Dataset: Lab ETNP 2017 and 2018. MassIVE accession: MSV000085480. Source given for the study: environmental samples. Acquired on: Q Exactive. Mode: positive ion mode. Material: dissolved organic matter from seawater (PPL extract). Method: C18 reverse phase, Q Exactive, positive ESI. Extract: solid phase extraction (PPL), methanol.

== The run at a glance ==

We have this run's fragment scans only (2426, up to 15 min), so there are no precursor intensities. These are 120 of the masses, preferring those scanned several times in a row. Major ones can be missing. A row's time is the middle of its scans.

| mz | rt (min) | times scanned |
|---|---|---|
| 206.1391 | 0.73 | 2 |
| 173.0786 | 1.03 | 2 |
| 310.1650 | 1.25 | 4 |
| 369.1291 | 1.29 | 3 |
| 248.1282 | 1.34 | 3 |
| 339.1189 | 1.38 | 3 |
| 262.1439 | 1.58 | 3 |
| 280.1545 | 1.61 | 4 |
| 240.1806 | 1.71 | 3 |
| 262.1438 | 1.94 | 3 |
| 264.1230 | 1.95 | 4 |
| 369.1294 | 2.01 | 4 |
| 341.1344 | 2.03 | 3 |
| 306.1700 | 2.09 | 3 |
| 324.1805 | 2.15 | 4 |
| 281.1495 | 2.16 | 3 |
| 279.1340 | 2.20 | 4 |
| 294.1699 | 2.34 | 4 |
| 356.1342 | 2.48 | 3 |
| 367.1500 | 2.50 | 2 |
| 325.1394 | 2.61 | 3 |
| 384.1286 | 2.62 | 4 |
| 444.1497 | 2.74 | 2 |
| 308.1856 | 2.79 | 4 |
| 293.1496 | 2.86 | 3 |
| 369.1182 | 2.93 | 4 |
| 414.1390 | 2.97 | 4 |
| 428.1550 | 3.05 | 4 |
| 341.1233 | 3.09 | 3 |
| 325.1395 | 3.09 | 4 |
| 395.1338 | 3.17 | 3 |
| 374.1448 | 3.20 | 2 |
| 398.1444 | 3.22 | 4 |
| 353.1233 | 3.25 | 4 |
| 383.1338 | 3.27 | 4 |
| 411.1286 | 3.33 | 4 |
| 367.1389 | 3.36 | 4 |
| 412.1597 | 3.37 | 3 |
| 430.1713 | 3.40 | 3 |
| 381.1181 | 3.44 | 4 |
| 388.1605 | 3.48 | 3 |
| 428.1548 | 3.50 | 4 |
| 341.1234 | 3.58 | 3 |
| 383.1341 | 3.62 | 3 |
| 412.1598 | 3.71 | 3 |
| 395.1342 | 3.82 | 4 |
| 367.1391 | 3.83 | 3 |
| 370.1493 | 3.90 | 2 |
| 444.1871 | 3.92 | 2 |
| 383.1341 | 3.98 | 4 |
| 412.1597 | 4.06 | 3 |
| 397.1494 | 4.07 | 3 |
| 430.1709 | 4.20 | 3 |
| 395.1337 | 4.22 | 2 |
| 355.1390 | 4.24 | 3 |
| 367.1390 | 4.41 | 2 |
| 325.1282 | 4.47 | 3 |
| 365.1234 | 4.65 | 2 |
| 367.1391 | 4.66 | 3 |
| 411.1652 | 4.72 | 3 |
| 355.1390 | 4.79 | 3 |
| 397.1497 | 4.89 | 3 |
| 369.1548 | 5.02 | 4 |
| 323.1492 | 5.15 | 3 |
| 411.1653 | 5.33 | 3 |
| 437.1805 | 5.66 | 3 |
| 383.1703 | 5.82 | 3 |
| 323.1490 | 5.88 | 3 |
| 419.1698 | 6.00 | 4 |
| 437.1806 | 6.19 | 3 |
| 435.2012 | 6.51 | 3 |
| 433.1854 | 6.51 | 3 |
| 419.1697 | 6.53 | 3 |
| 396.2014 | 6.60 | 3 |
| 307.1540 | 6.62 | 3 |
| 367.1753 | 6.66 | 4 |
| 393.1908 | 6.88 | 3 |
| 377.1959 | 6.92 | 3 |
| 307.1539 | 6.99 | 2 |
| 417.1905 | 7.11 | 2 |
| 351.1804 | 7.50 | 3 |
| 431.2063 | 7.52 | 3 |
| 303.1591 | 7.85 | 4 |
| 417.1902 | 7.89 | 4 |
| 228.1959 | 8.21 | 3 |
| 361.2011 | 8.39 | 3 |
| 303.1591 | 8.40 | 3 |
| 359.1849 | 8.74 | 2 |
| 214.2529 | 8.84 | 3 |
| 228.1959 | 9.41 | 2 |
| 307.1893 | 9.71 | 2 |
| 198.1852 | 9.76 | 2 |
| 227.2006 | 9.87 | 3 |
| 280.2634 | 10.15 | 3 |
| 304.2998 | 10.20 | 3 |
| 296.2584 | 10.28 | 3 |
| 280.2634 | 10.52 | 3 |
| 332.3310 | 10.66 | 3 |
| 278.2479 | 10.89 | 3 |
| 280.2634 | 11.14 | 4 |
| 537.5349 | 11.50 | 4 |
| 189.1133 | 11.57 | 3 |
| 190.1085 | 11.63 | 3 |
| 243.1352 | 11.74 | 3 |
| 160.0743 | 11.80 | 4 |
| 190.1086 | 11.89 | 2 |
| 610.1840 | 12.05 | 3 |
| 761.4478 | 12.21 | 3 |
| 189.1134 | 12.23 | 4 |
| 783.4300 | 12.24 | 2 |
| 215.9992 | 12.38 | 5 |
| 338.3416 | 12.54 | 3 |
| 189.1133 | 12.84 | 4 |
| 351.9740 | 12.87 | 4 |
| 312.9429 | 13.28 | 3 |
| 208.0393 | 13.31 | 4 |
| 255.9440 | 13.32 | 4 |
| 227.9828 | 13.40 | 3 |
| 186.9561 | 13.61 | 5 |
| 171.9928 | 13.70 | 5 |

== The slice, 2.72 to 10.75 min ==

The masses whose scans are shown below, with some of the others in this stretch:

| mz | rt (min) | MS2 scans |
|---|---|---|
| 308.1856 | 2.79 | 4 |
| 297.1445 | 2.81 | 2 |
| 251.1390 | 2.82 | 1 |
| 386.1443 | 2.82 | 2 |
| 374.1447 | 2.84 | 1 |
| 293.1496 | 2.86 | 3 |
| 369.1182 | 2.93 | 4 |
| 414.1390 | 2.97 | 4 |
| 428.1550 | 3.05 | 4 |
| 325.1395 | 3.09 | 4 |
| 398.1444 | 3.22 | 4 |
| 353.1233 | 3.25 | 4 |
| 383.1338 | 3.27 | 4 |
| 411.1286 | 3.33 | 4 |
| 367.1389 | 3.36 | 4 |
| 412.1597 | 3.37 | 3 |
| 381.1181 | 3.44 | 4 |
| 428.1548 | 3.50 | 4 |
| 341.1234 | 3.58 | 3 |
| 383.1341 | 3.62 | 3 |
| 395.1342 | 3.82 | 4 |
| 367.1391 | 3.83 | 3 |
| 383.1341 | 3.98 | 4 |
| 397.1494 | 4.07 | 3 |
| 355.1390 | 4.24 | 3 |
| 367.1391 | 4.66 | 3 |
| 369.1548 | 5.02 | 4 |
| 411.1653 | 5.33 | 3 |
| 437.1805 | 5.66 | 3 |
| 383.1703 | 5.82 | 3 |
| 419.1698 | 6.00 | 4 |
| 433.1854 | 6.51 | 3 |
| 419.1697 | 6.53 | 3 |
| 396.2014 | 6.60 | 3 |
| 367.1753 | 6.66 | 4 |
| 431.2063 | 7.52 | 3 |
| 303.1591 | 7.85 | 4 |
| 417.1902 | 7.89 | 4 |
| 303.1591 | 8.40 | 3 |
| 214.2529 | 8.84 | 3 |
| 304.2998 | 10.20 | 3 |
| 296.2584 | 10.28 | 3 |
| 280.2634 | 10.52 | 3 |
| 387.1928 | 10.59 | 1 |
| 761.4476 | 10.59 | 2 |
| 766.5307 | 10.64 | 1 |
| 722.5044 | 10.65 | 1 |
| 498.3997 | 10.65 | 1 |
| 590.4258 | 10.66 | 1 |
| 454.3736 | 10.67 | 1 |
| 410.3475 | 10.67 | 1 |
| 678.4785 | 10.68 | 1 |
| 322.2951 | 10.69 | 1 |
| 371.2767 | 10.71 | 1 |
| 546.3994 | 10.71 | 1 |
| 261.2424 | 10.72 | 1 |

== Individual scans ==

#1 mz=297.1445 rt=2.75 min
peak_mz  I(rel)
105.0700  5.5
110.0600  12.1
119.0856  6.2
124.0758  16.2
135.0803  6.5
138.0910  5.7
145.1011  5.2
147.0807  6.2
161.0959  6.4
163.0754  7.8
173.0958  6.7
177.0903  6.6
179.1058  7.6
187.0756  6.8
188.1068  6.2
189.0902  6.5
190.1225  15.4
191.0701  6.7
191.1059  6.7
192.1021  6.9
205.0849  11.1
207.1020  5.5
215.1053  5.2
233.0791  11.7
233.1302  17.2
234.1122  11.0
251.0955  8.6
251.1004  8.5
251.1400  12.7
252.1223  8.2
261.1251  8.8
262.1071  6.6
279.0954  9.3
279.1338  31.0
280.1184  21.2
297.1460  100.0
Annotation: The ion is C14H21N2O5+. (p = 0.99).
Peak assignments:
- 105.0700 C8H9+ loss of C6H12N2O5
- 110.0600 C6H8NO+ loss of C8H13NO4
- 119.0856 C9H11+ loss of C5H10N2O5
- 124.0758 C7H10NO+ loss of C7H11NO4
- 135.0803 C9H11O+ loss of C5H10N2O4
- 138.0910 C8H12NO+ loss of C6H9NO4
- 145.1011 C11H13+ loss of C3H8N2O5
- 147.0807 C10H11O+ loss of C4H10N2O4
- 161.0959 C11H13O+ loss of C3H8N2O4
- 163.0754 C10H11O2+ loss of C4H10N2O3
- 173.0958 C12H13O+ loss of C2H8N2O4
- 177.0903 C11H13O2+ loss of C3H8N2O3
- 179.1058 C11H15O2+ loss of C3H6N2O3
- 187.0756 C12H11O2+
- 188.1068 C12H14NO+ loss of C2H7NO4
- 189.0902 C12H13O2+ loss of C2H8N2O3
- 190.1225 C12H16NO+ loss of C2H5NO4
- 191.0701 C11H11O3+ loss of C3H10N2O2
- 191.1059 C12H15O2+ loss of C2H6N2O3
- 192.1021 C11H14NO2+ loss of C3H7NO3
- 207.1020 C12H15O3+ loss of C2H6N2O2
- 234.1122 C13H16NO3+ loss of CH5NO2
- 251.1400 C13H19N2O3+ loss of CH2O2
- 252.1223 C13H18NO4+ loss of CH3NO
- 262.1071 C14H16NO4+ loss of H2O + NH3
- 279.1338 C14H19N2O4+ loss of H2O
- 280.1184 C14H18NO5+ loss of NH3
- 297.1460 precursor

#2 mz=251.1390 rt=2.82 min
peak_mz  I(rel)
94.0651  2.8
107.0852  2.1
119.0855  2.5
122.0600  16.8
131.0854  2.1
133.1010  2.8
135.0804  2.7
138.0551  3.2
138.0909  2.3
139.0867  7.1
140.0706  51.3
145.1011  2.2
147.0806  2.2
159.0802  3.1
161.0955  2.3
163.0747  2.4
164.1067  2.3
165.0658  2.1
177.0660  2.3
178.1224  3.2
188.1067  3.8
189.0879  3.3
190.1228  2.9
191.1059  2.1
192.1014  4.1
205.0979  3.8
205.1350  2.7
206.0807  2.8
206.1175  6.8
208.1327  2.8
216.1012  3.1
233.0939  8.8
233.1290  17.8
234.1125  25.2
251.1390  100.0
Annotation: The ion is C13H19N2O3+. (p = 1.00).
Peak assignments:
- 94.0651 C6H8N+ loss of C7H11NO3
- 107.0852 C8H11+ loss of C5H8N2O3
- 119.0855 C9H11+ loss of C4H8N2O3
- 122.0600 C7H8NO+ loss of C6H11NO2
- 131.0854 C10H11+ loss of C3H8N2O3
- 133.1010 C10H13+ loss of C3H6N2O3
- 135.0804 C9H11O+ loss of C4H8N2O2
- 138.0551 C7H8NO2+ loss of C6H11NO
- 138.0909 C8H12NO+ loss of C5H7NO2
- 139.0867 C7H11N2O+ loss of C6H8O2
- 140.0706 C7H10NO2+ loss of C6H9NO
- 145.1011 C11H13+ loss of C2H6N2O3
- 147.0806 C10H11O+ loss of C3H8N2O2
- 159.0802 C11H11O+ loss of C2H8N2O2
- 161.0955 C11H13O+ loss of C2H6N2O2
- 163.0747 C10H11O2+ loss of C3H8N2O
- 164.1067 C10H14NO+ loss of C3H5NO2
- 165.0658 C8H9N2O2+ loss of C5H10O
- 177.0660 C9H9N2O2+ loss of C4H10O
- 178.1224 C11H16NO+ loss of C2H3NO2
- 188.1067 C12H14NO+ loss of CH5NO2
- 190.1228 C12H16NO+ loss of CH3NO2
- 191.1059 C12H15O2+ loss of CH4N2O
- 192.1014 C11H14NO2+ loss of C2H5NO
- 205.0979 C11H13N2O2+ loss of C2H6O
- 206.0807 C11H12NO3+ loss of C2H7N
- 206.1175 C12H16NO2+ loss of CH3NO
- 208.1327 C12H18NO2+ loss of HNCO
- 216.1012 C13H14NO2+ loss of H2O + NH3
- 233.1290 C13H17N2O2+ loss of H2O
- 234.1125 C13H16NO3+ loss of NH3
- 251.1390 precursor

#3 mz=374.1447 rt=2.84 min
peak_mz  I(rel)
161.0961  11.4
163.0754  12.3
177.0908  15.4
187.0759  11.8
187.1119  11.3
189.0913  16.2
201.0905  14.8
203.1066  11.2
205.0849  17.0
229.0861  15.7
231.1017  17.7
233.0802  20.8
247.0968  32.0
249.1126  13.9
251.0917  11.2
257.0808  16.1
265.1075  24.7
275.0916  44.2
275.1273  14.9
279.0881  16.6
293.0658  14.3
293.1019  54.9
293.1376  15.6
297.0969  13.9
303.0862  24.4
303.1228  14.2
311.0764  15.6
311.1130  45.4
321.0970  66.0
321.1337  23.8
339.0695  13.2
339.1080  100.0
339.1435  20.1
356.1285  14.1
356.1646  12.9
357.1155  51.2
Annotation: Likely formula C16H20O9 ([M+NH4]+, ion C16H24NO9+). (p = 0.97).
Peak assignments:
- 161.0961 C11H13O+
- 163.0754 C10H11O2+
- 177.0908 C11H13O2+ loss of C5H11NO7
- 187.0759 C12H11O2+
- 187.1119 C13H15O+ loss of C3H9NO8
- 189.0913 C12H13O2+ loss of C4H11NO7
- 201.0905 C13H13O2+
- 203.1066 C13H15O2+ loss of C3H9NO7
- 229.0861 C14H13O3+
- 231.1017 C14H15O3+
- 233.0802 C13H13O4+
- 247.0968 C14H15O4+
- 249.1126 C14H17O4+ loss of C2H7NO5
- 251.0917 C13H15O5+ loss of C3H9NO4
- 257.0808 C15H13O4+
- 265.1075 C14H17O5+ loss of C2H7NO4
- 275.0916 C15H15O5+
- 293.0658 C14H13O7+
- 293.1019 C15H17O6+
- 297.0969 C14H17O7+ loss of C2H7NO2
- 303.0862 C16H15O6+
- 311.0764 C14H15O8+
- 311.1130 C15H19O7+ loss of CH5NO2
- 321.0970 C16H17O7+ loss of 2 H2O + NH3
- 339.1080 C16H19O8+ loss of H2O + NH3

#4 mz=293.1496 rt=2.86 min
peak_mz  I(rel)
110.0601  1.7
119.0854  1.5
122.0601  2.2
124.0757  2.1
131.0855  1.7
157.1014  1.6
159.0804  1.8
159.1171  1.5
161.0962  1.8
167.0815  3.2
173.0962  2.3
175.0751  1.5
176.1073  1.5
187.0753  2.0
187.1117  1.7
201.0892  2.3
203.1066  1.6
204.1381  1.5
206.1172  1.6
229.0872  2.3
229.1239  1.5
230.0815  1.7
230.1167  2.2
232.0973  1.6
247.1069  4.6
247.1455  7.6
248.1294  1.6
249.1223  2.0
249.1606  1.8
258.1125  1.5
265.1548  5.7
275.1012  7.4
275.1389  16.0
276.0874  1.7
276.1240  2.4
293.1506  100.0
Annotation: The ion is C15H21N2O4+. (p = 0.97).
Candidates for C15H20N2O4 [M+H]+, with the chance of each:
- Epiderstatin, CC1CC(C)C(O)=NC1=CC(=O)CC1CC(=O)N=C(O)C1: 9%
- Bripiodionen, CC(C)C1OC(=C2C(=O)C(CC(N)=O)N=C2O)C=CC1C: 8%
- none of these: 83%
Peak assignments:
- 110.0601 C6H8NO+ loss of C9H13NO3
- 119.0854 C9H11+ loss of C6H10N2O4
- 122.0601 C7H8NO+ loss of C8H13NO3
- 124.0757 C7H10NO+ loss of C8H11NO3
- 131.0855 C10H11+ loss of C5H10N2O4
- 157.1014 C12H13+ loss of C3H8N2O4
- 159.0804 C11H11O+ loss of C4H10N2O3
- 159.1171 C12H15+ loss of C3H6N2O4
- 161.0962 C11H13O+ loss of C4H8N2O3
- 167.0815 C8H11N2O2+ loss of C7H10O2
- 173.0962 C12H13O+ loss of C3H8N2O3
- 175.0751 C11H11O2+ loss of C4H10N2O2
- 176.1073 C11H14NO+ loss of C4H7NO3
- 187.0753 C12H11O2+ loss of C3H10N2O2
- 187.1117 C13H15O+ loss of C2H6N2O3
- 203.1066 C13H15O2+ loss of C2H6N2O2
- 204.1381 C13H18NO+ loss of C2H3NO3
- 206.1172 C12H16NO2+ loss of C3H5NO2
- 230.0815 C13H12NO3+
- 230.1167 C14H16NO2+ loss of CH5NO2
- 232.0973 C13H14NO3+ loss of C2H7NO
- 247.1069 C13H15N2O3+ loss of C2H6O
- 249.1606 C14H21N2O2+ loss of CO2
- 258.1125 C15H16NO3+ loss of H2O + NH3
- 265.1548 C14H21N2O3+ loss of CO
- 275.1389 C15H19N2O3+ loss of H2O
- 276.1240 C15H18NO4+ loss of NH3
- 293.1506 precursor

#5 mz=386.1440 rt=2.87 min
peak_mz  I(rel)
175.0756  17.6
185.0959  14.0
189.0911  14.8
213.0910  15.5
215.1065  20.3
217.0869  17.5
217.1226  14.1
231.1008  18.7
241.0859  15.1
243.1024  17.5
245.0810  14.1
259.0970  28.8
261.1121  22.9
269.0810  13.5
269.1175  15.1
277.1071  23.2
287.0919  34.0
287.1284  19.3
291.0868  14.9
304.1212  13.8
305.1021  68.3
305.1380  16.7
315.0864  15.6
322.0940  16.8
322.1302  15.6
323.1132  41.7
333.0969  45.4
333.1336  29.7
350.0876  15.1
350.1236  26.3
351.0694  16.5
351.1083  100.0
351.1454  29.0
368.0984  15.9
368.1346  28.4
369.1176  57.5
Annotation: The ion is C17H24NO9+. (p = 1.00).
Peak assignments:
- 175.0756 C11H11O2+
- 185.0959 C13H13O+
- 189.0911 C12H13O2+ loss of C5H11NO7
- 213.0910 C14H13O2+
- 215.1065 C14H15O2+ loss of C3H9NO7
- 217.0869 C13H13O3+ loss of C4H11NO6
- 217.1226 C14H17O2+ loss of C3H7NO7
- 231.1008 C14H15O3+ loss of C3H9NO6
- 241.0859 C15H13O3+
- 243.1024 C15H15O3+
- 245.0810 C14H13O4+
- 259.0970 C15H15O4+
- 261.1121 C15H17O4+ loss of C2H7NO5
- 269.0810 C16H13O4+
- 277.1071 C15H17O5+ loss of C2H7NO4
- 287.0919 C16H15O5+
- 291.0868 C15H15O6+
- 305.1021 C16H17O6+
- 315.0864 C17H15O6+
- 323.1132 C16H19O7+ loss of CH5NO2
- 333.0969 C17H17O7+ loss of 2 H2O + NH3
- 350.1236 C17H20NO7+ loss of 2 H2O
- 351.1083 C17H19O8+ loss of H2O + NH3
- 368.1346 C17H22NO8+ loss of H2O
- 369.1176 C17H21O9+ loss of NH3

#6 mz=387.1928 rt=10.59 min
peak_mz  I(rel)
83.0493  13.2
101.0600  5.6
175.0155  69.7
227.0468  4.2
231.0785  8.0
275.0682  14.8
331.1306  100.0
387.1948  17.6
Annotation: Tentative composition C21H27N2O5+.

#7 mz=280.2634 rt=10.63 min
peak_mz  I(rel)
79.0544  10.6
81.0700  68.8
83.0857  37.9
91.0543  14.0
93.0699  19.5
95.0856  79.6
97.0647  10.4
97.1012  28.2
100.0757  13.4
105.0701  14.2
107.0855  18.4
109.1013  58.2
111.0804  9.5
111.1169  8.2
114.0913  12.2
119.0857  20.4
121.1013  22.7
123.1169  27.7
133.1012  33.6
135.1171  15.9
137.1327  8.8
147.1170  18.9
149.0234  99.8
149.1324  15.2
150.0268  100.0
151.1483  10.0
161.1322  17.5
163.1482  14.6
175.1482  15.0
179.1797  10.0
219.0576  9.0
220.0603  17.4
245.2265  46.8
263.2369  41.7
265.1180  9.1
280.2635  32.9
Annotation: The ion is C18H34NO+. (p = 0.97). Class: Fatty Acyls.
Peak assignments:
- 79.0544 C6H7+
- 81.0700 C6H9+ loss of C12H25NO
- 83.0857 C6H11+ loss of C12H23NO
- 91.0543 C7H7+
- 93.0699 C7H9+ loss of C11H25NO
- 95.0856 C7H11+ loss of C11H23NO
- 97.0647 C6H9O+ loss of C12H25N
- 97.1012 C7H13+ loss of C11H21NO
- 100.0757 C5H10NO+ loss of C13H24
- 105.0701 C8H9+
- 107.0855 C8H11+ loss of C10H23NO
- 109.1013 C8H13+ loss of C10H21NO
- 111.0804 C7H11O+ loss of C11H23N
- 111.1169 C8H15+ loss of C10H19NO
- 114.0913 C6H12NO+ loss of C12H22
- 119.0857 C9H11+
- 121.1013 C9H13+ loss of C9H21NO
- 123.1169 C9H15+ loss of C9H19NO
- 133.1012 C10H13+
- 135.1171 C10H15+ loss of C8H19NO
- 137.1327 C10H17+ loss of C8H17NO
- 147.1170 C11H15+
- 149.1324 C11H17+ loss of C7H17NO
- 151.1483 C11H19+ loss of C7H15NO
- 163.1482 C12H19+ loss of C6H15NO
- 179.1797 C13H23+ loss of C5H11NO
- 245.2265 C18H29+ loss of H2O + NH3
- 263.2369 C18H31O+ loss of NH3
- 280.2635 precursor

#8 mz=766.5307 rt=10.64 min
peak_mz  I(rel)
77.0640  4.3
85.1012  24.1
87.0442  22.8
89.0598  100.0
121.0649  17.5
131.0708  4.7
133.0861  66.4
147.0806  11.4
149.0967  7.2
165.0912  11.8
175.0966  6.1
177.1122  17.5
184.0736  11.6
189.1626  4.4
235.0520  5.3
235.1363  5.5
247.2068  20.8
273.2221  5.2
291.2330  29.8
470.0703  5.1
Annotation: [M+NH4]+ of C39H72O13; a weak lead is CCCCCCCCCc1ccc(OCCOCCOCCOCCOCCOCCOCCOCCOCCOCCOCCOCCO)cc1 or something close to it. (p = 0.52).
Candidates for C39H72O13 [M+NH4]+, with the chance of each:
- CCCCCCCCCc1ccc(OCCOCCOCCOCCOCCOCCOCCOCCOCCOCCOCCOCCO)cc1: 33%
- CCCCCCC(C)(C)c1ccc(OCCOCCOCCOCCOCCOCCOCCOCCOCCOCCOCCOCCO)cc1: 4%
- none of these: 63%
Peak assignments:
- 85.1012 C6H13+
- 87.0442 C4H7O2+
- 89.0598 C4H9O2+
- 121.0649 C8H9O+
- 131.0708 C6H11O3+
- 133.0861 C6H13O3+
- 147.0806 C10H11O+
- 149.0967 C10H13O+
- 165.0912 C10H13O2+
- 175.0966 C8H15O4+
- 177.1122 C8H17O4+
- 273.2221 C19H29O+

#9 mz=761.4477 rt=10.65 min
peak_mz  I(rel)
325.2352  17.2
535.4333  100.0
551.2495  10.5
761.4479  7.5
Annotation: Probably SQDG 28:0, C37H70O12S, as [M+Na]+. (p = 0.77).
Peak assignments:
- 325.2352 C17H34NaO4+
- 535.4333 C31H60NaO5+
- 551.2495 C23H44NaO11S+
- 761.4479 precursor

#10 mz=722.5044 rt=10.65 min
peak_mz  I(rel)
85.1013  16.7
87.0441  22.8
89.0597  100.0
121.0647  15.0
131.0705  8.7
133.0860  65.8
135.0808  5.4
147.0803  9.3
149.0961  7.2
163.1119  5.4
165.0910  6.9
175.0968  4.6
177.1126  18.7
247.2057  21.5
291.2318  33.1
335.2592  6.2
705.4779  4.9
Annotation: [M+NH4]+ of C37H68O12; a weak lead is CCCCCCCCCc1ccc(OCCOCCOCCOCCOCCOCCOCCOCCOCCOCCOCCO)cc1 or something close to it. (p = 0.52). Class: Phenol ethers.
Candidates for C37H68O12 [M+NH4]+, with the chance of each:
- CCCCCCCCCc1ccc(OCCOCCOCCOCCOCCOCCOCCOCCOCCOCCOCCO)cc1: 37%
- CCCCCCC(C)(C)c1ccc(OCCOCCOCCOCCOCCOCCOCCOCCOCCOCCOCCO)cc1: 11%
- CCC(C)CCC(CC)c1ccc(OCCOCCOCCOCCOCCOCCOCCOCCOCCOCCOCCO)cc1: 6%
- none of these: 46%
Peak assignments:
- 85.1013 C6H13+
- 87.0441 C4H7O2+
- 89.0597 C4H9O2+
- 121.0647 C8H9O+
- 131.0705 C6H11O3+
- 133.0860 C6H13O3+
- 135.0808 C9H11O+
- 147.0803 C10H11O+
- 149.0961 C10H13O+
- 163.1119 C11H15O+
- 165.0910 C10H13O2+
- 175.0968 C8H15O4+
- 177.1126 C8H17O4+
- 247.2057 C17H27O+
- 291.2318 C19H31O2+
- 335.2592 C21H35O3+
- 705.4779 C37H69O12+ loss of NH3

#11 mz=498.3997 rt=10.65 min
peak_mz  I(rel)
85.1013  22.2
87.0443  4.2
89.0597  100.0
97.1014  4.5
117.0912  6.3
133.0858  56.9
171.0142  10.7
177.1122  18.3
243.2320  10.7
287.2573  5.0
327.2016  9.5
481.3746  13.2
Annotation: [M+NH4]+ of C25H52O8; a weak lead is CCCCCCCCCCCOCCOCCOCCOCCOCCOCCOCCO or something close to it. (p = 0.55). Class: Organooxygen compounds.
Peak assignments:
- 85.1013 C6H13+
- 87.0443 C4H7O2+
- 89.0597 C4H9O2+
- 97.1014 C7H13+
- 117.0912 C6H13O2+
- 133.0858 C6H13O3+
- 177.1122 C8H17O4+
- 243.2320 C15H31O2+
- 327.2016 C14H31O8+ loss of C11H25N
- 481.3746 C25H53O8+ loss of NH3

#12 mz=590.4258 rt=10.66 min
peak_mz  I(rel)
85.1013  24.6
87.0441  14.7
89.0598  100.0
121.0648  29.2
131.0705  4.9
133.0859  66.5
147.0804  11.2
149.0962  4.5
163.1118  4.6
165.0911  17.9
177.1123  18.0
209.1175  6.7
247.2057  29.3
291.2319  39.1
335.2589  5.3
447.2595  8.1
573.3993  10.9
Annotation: [M+NH4]+ of C31H56O9; a weak lead is CCCCCCCCCc1ccc(OCCOCCOCCOCCOCCOCCOCCOCCO)cc1 or something close to it. (p = 0.52). Class: Phenol ethers.
Candidates for C31H56O9 [M+NH4]+, with the chance of each:
- CCCCCCCCCc1ccc(OCCOCCOCCOCCOCCOCCOCCOCCO)cc1: 30%
- CCCCCCC(C)(C)c1ccc(OCCOCCOCCOCCOCCOCCOCCOCCO)cc1: 20%
- none of these: 50%
Peak assignments:
- 85.1013 C6H13+
- 87.0441 C4H7O2+
- 121.0648 C8H9O+
- 131.0705 C6H11O3+
- 147.0804 C10H11O+
- 149.0962 C10H13O+
- 163.1118 C11H15O+
- 165.0911 C10H13O2+
- 209.1175 C12H17O3+
- 247.2057 C17H27O+
- 291.2319 C19H31O2+
- 447.2595 C22H39O9+ loss of C9H21N
- 573.3993 C31H57O9+ loss of NH3

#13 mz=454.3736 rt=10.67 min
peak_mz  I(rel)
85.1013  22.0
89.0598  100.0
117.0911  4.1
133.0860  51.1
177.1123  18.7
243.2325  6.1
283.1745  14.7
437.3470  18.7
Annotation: [M+NH4]+ of C23H48O7; a weak lead is CCCCCCCCCCCOCCOCCOCCOCCOCCOCCO or something close to it. (p = 0.66). Class: Organooxygen compounds.
Peak assignments:
- 85.1013 C6H13+
- 89.0598 C4H9O2+
- 117.0911 C6H13O2+
- 133.0860 C6H13O3+
- 177.1123 C8H17O4+
- 243.2325 C15H31O2+
- 283.1745 C12H27O7+ loss of C11H25N
- 437.3470 C23H49O7+ loss of NH3

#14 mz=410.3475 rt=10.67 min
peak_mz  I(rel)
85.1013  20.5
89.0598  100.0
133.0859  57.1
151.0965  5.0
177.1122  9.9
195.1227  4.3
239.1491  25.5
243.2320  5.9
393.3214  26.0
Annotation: [M+NH4]+ of C21H44O6; a weak lead is 2-[2-[2-[2-(2-undecoxyethoxy)ethoxy]ethoxy]ethoxy]ethanol, CCCCCCCCCCCOCCOCCOCCOCCOCCO or something close to it. (p = 0.66). Class: Organooxygen compounds.
Peak assignments:
- 85.1013 C6H13+
- 151.0965 C6H15O4+
- 195.1227 C8H19O5+
- 239.1491 C10H23O6+ loss of C11H25N
- 393.3214 C21H45O6+ loss of NH3

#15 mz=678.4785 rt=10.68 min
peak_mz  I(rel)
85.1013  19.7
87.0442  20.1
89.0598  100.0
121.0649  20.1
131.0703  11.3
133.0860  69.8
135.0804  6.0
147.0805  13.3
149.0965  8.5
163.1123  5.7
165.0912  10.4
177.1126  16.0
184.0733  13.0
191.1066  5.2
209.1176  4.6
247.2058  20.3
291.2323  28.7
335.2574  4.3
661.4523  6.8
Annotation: [M+NH4]+ of C35H64O11; a weak lead is CCCCCCCCCc1ccc(OCCOCCOCCOCCOCCOCCOCCOCCOCCOCCO)cc1 or something close to it. (p = 0.52). Class: Phenol ethers.
Candidates for C35H64O11 [M+NH4]+, with the chance of each:
- CCCCCCCCCc1ccc(OCCOCCOCCOCCOCCOCCOCCOCCOCCOCCO)cc1: 18%
- CCCCCCC(C)(C)c1ccc(OCCOCCOCCOCCOCCOCCOCCOCCOCCOCCO)cc1: 14%
- CC(C)CC(C)CC(C)c1ccc(OCCOCCOCCOCCOCCOCCOCCOCCOCCOCCO)cc1: 6%
- none of these: 62%
Peak assignments:
- 85.1013 C6H13+
- 87.0442 C4H7O2+
- 89.0598 C4H9O2+
- 121.0649 C8H9O+
- 131.0703 C6H11O3+
- 133.0860 C6H13O3+
- 135.0804 C9H11O+
- 147.0805 C10H11O+
- 149.0965 C10H13O+
- 163.1123 C11H15O+
- 165.0912 C10H13O2+
- 177.1126 C8H17O4+
- 191.1066 C12H15O2+
- 209.1176 C12H17O3+
- 247.2058 C17H27O+
- 291.2323 C19H31O2+
- 335.2574 C21H35O3+
- 661.4523 C35H65O11+ loss of NH3

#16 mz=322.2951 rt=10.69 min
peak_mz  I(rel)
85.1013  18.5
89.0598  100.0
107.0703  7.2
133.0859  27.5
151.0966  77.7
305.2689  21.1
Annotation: [M+NH4]+ of C17H36O4; a weak lead is 2-[2-(2-undecoxyethoxy)ethoxy]ethanol, CCCCCCCCCCCOCCOCCOCCO or something close to it. (p = 0.69). Class: Organooxygen compounds.
Peak assignments:
- 85.1013 C6H13+
- 107.0703 C4H11O3+
- 151.0966 C6H15O4+ loss of C11H25N
- 305.2689 C17H37O4+ loss of NH3

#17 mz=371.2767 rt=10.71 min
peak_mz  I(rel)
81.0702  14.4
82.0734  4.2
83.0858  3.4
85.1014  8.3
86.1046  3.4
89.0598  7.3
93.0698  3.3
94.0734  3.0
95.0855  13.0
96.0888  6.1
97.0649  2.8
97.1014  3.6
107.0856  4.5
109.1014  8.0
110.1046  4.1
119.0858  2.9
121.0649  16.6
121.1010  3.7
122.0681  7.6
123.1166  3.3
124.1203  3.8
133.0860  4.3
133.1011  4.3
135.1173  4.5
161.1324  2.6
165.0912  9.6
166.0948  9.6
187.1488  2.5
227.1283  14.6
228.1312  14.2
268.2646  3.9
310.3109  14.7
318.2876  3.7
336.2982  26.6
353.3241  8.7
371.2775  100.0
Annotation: The ion is C19H40NaO5+. Another ion of the same compound would help confirm this.

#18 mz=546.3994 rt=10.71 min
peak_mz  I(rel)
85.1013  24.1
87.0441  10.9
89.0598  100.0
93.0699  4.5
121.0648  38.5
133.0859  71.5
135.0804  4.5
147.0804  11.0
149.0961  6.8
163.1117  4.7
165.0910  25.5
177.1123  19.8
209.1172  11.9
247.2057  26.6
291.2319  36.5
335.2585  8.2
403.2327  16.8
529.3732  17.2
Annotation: [M+NH4]+ of C29H52O8; a weak lead is CCCCCCCCCc1ccc(OCCOCCOCCOCCOCCOCCOCCO)cc1 or something close to it. (p = 0.52). Class: Benzene and substituted derivatives.
Candidates for C29H52O8 [M+NH4]+, with the chance of each:
- CCCCCCCCCc1ccc(OCCOCCOCCOCCOCCOCCOCCO)cc1: 22%
- CCCCCCC(C)(C)c1ccc(OCCOCCOCCOCCOCCOCCOCCO)cc1: 18%
- none of these: 60%
Peak assignments:
- 85.1013 C6H13+
- 87.0441 C4H7O2+
- 93.0699 C7H9+
- 121.0648 C8H9O+
- 135.0804 C9H11O+
- 147.0804 C10H11O+
- 149.0961 C10H13O+
- 163.1117 C11H15O+
- 165.0910 C10H13O2+
- 209.1172 C12H17O3+
- 247.2057 C17H27O+
- 291.2319 C19H31O2+
- 403.2327 C20H35O8+ loss of C9H21N
- 529.3732 C29H53O8+ loss of NH3

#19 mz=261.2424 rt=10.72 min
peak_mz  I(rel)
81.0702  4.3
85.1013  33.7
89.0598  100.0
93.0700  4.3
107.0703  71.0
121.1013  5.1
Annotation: [M+H]+ of C15H32O3; probably 2-(2-undecoxyethoxy)ethanol, CCCCCCCCCCCOCCOCCO or a near isomer. (p = 0.70). Class: Organooxygen compounds.
Peak assignments:
- 81.0702 C6H9+
- 85.1013 C6H13+ loss of C9H20O3
- 93.0700 C7H9+
- 107.0703 C4H11O3+ loss of C11H22
- 121.1013 C9H13+

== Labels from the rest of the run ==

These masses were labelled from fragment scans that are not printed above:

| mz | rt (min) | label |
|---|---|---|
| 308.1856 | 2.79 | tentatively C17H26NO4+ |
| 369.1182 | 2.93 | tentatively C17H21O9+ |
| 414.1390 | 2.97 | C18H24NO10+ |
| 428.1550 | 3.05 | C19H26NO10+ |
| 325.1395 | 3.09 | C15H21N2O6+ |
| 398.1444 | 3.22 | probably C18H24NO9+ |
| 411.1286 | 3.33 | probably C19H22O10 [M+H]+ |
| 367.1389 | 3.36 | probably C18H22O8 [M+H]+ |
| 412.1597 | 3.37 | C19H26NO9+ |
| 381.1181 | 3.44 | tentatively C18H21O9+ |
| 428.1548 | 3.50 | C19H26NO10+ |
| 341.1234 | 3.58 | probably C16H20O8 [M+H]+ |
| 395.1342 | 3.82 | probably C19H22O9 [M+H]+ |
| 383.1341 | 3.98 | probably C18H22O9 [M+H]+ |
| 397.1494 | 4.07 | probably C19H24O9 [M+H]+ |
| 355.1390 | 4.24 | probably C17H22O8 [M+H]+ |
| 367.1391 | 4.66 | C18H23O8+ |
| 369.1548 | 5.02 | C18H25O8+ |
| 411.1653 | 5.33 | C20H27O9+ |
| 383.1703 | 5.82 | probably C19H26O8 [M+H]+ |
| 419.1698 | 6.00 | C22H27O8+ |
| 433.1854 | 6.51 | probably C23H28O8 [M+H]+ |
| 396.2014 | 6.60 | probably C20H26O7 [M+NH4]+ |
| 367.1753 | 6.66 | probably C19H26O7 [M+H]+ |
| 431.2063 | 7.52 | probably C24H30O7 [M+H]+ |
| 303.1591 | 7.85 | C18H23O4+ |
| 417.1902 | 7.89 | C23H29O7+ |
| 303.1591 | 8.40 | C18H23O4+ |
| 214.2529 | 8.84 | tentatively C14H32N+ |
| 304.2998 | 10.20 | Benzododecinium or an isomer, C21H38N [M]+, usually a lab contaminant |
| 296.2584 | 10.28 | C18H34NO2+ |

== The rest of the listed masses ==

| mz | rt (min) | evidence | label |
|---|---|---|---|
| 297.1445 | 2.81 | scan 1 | C14H21N2O5+ |
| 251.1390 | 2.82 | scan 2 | C13H19N2O3+ |
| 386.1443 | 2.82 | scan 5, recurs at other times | C17H24NO9+ (perhaps background, or a peak's tail) |
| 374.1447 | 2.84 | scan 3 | probably C16H20O9 [M+NH4]+ |
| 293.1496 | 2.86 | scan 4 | C15H21N2O4+ |
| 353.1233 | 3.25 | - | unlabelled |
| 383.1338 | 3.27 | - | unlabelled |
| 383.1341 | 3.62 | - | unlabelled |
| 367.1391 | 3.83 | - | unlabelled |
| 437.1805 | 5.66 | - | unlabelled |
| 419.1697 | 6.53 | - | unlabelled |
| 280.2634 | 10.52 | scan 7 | C18H34NO+ |
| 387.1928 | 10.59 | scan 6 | tentatively C21H27N2O5+ |
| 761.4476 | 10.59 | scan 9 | likely SQDG 28:0, C37H70O12S [M+Na]+ |
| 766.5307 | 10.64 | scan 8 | tentatively CCCCCCCCCc1ccc(OCCOCCOCCOCCOCCOCCOCCOCCOCCOCCOCCOCCO)cc1 or an isomer, C39H72O13 [M+NH4]+, usually a lab contaminant |
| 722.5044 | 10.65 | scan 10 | tentatively CCCCCCCCCc1ccc(OCCOCCOCCOCCOCCOCCOCCOCCOCCOCCOCCO)cc1 or an isomer, C37H68O12 [M+NH4]+, usually a lab contaminant |
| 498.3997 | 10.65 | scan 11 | tentatively CCCCCCCCCCCOCCOCCOCCOCCOCCOCCOCCO or an isomer, C25H52O8 [M+NH4]+, usually a lab contaminant |
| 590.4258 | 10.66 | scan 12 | tentatively CCCCCCCCCc1ccc(OCCOCCOCCOCCOCCOCCOCCOCCO)cc1 or an isomer, C31H56O9 [M+NH4]+, usually a lab contaminant |
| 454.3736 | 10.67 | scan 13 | tentatively CCCCCCCCCCCOCCOCCOCCOCCOCCOCCO or an isomer, C23H48O7 [M+NH4]+, usually a lab contaminant |
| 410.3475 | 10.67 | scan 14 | tentatively 2-[2-[2-[2-(2-undecoxyethoxy)ethoxy]ethoxy]ethoxy]ethanol or an isomer, C21H44O6 [M+NH4]+, usually a lab contaminant |
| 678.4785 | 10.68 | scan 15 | tentatively CCCCCCCCCc1ccc(OCCOCCOCCOCCOCCOCCOCCOCCOCCOCCO)cc1 or an isomer, C35H64O11 [M+NH4]+, usually a lab contaminant |
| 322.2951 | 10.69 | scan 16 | tentatively 2-[2-(2-undecoxyethoxy)ethoxy]ethanol or an isomer, C17H36O4 [M+NH4]+, usually a lab contaminant |
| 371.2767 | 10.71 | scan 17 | probably C19H40NaO5+ |
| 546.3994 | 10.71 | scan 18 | tentatively CCCCCCCCCc1ccc(OCCOCCOCCOCCOCCOCCOCCO)cc1 or an isomer, C29H52O8 [M+NH4]+, usually a lab contaminant |
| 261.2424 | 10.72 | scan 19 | likely 2-(2-undecoxyethoxy)ethanol or an isomer, C15H32O3 [M+H]+, usually a lab contaminant |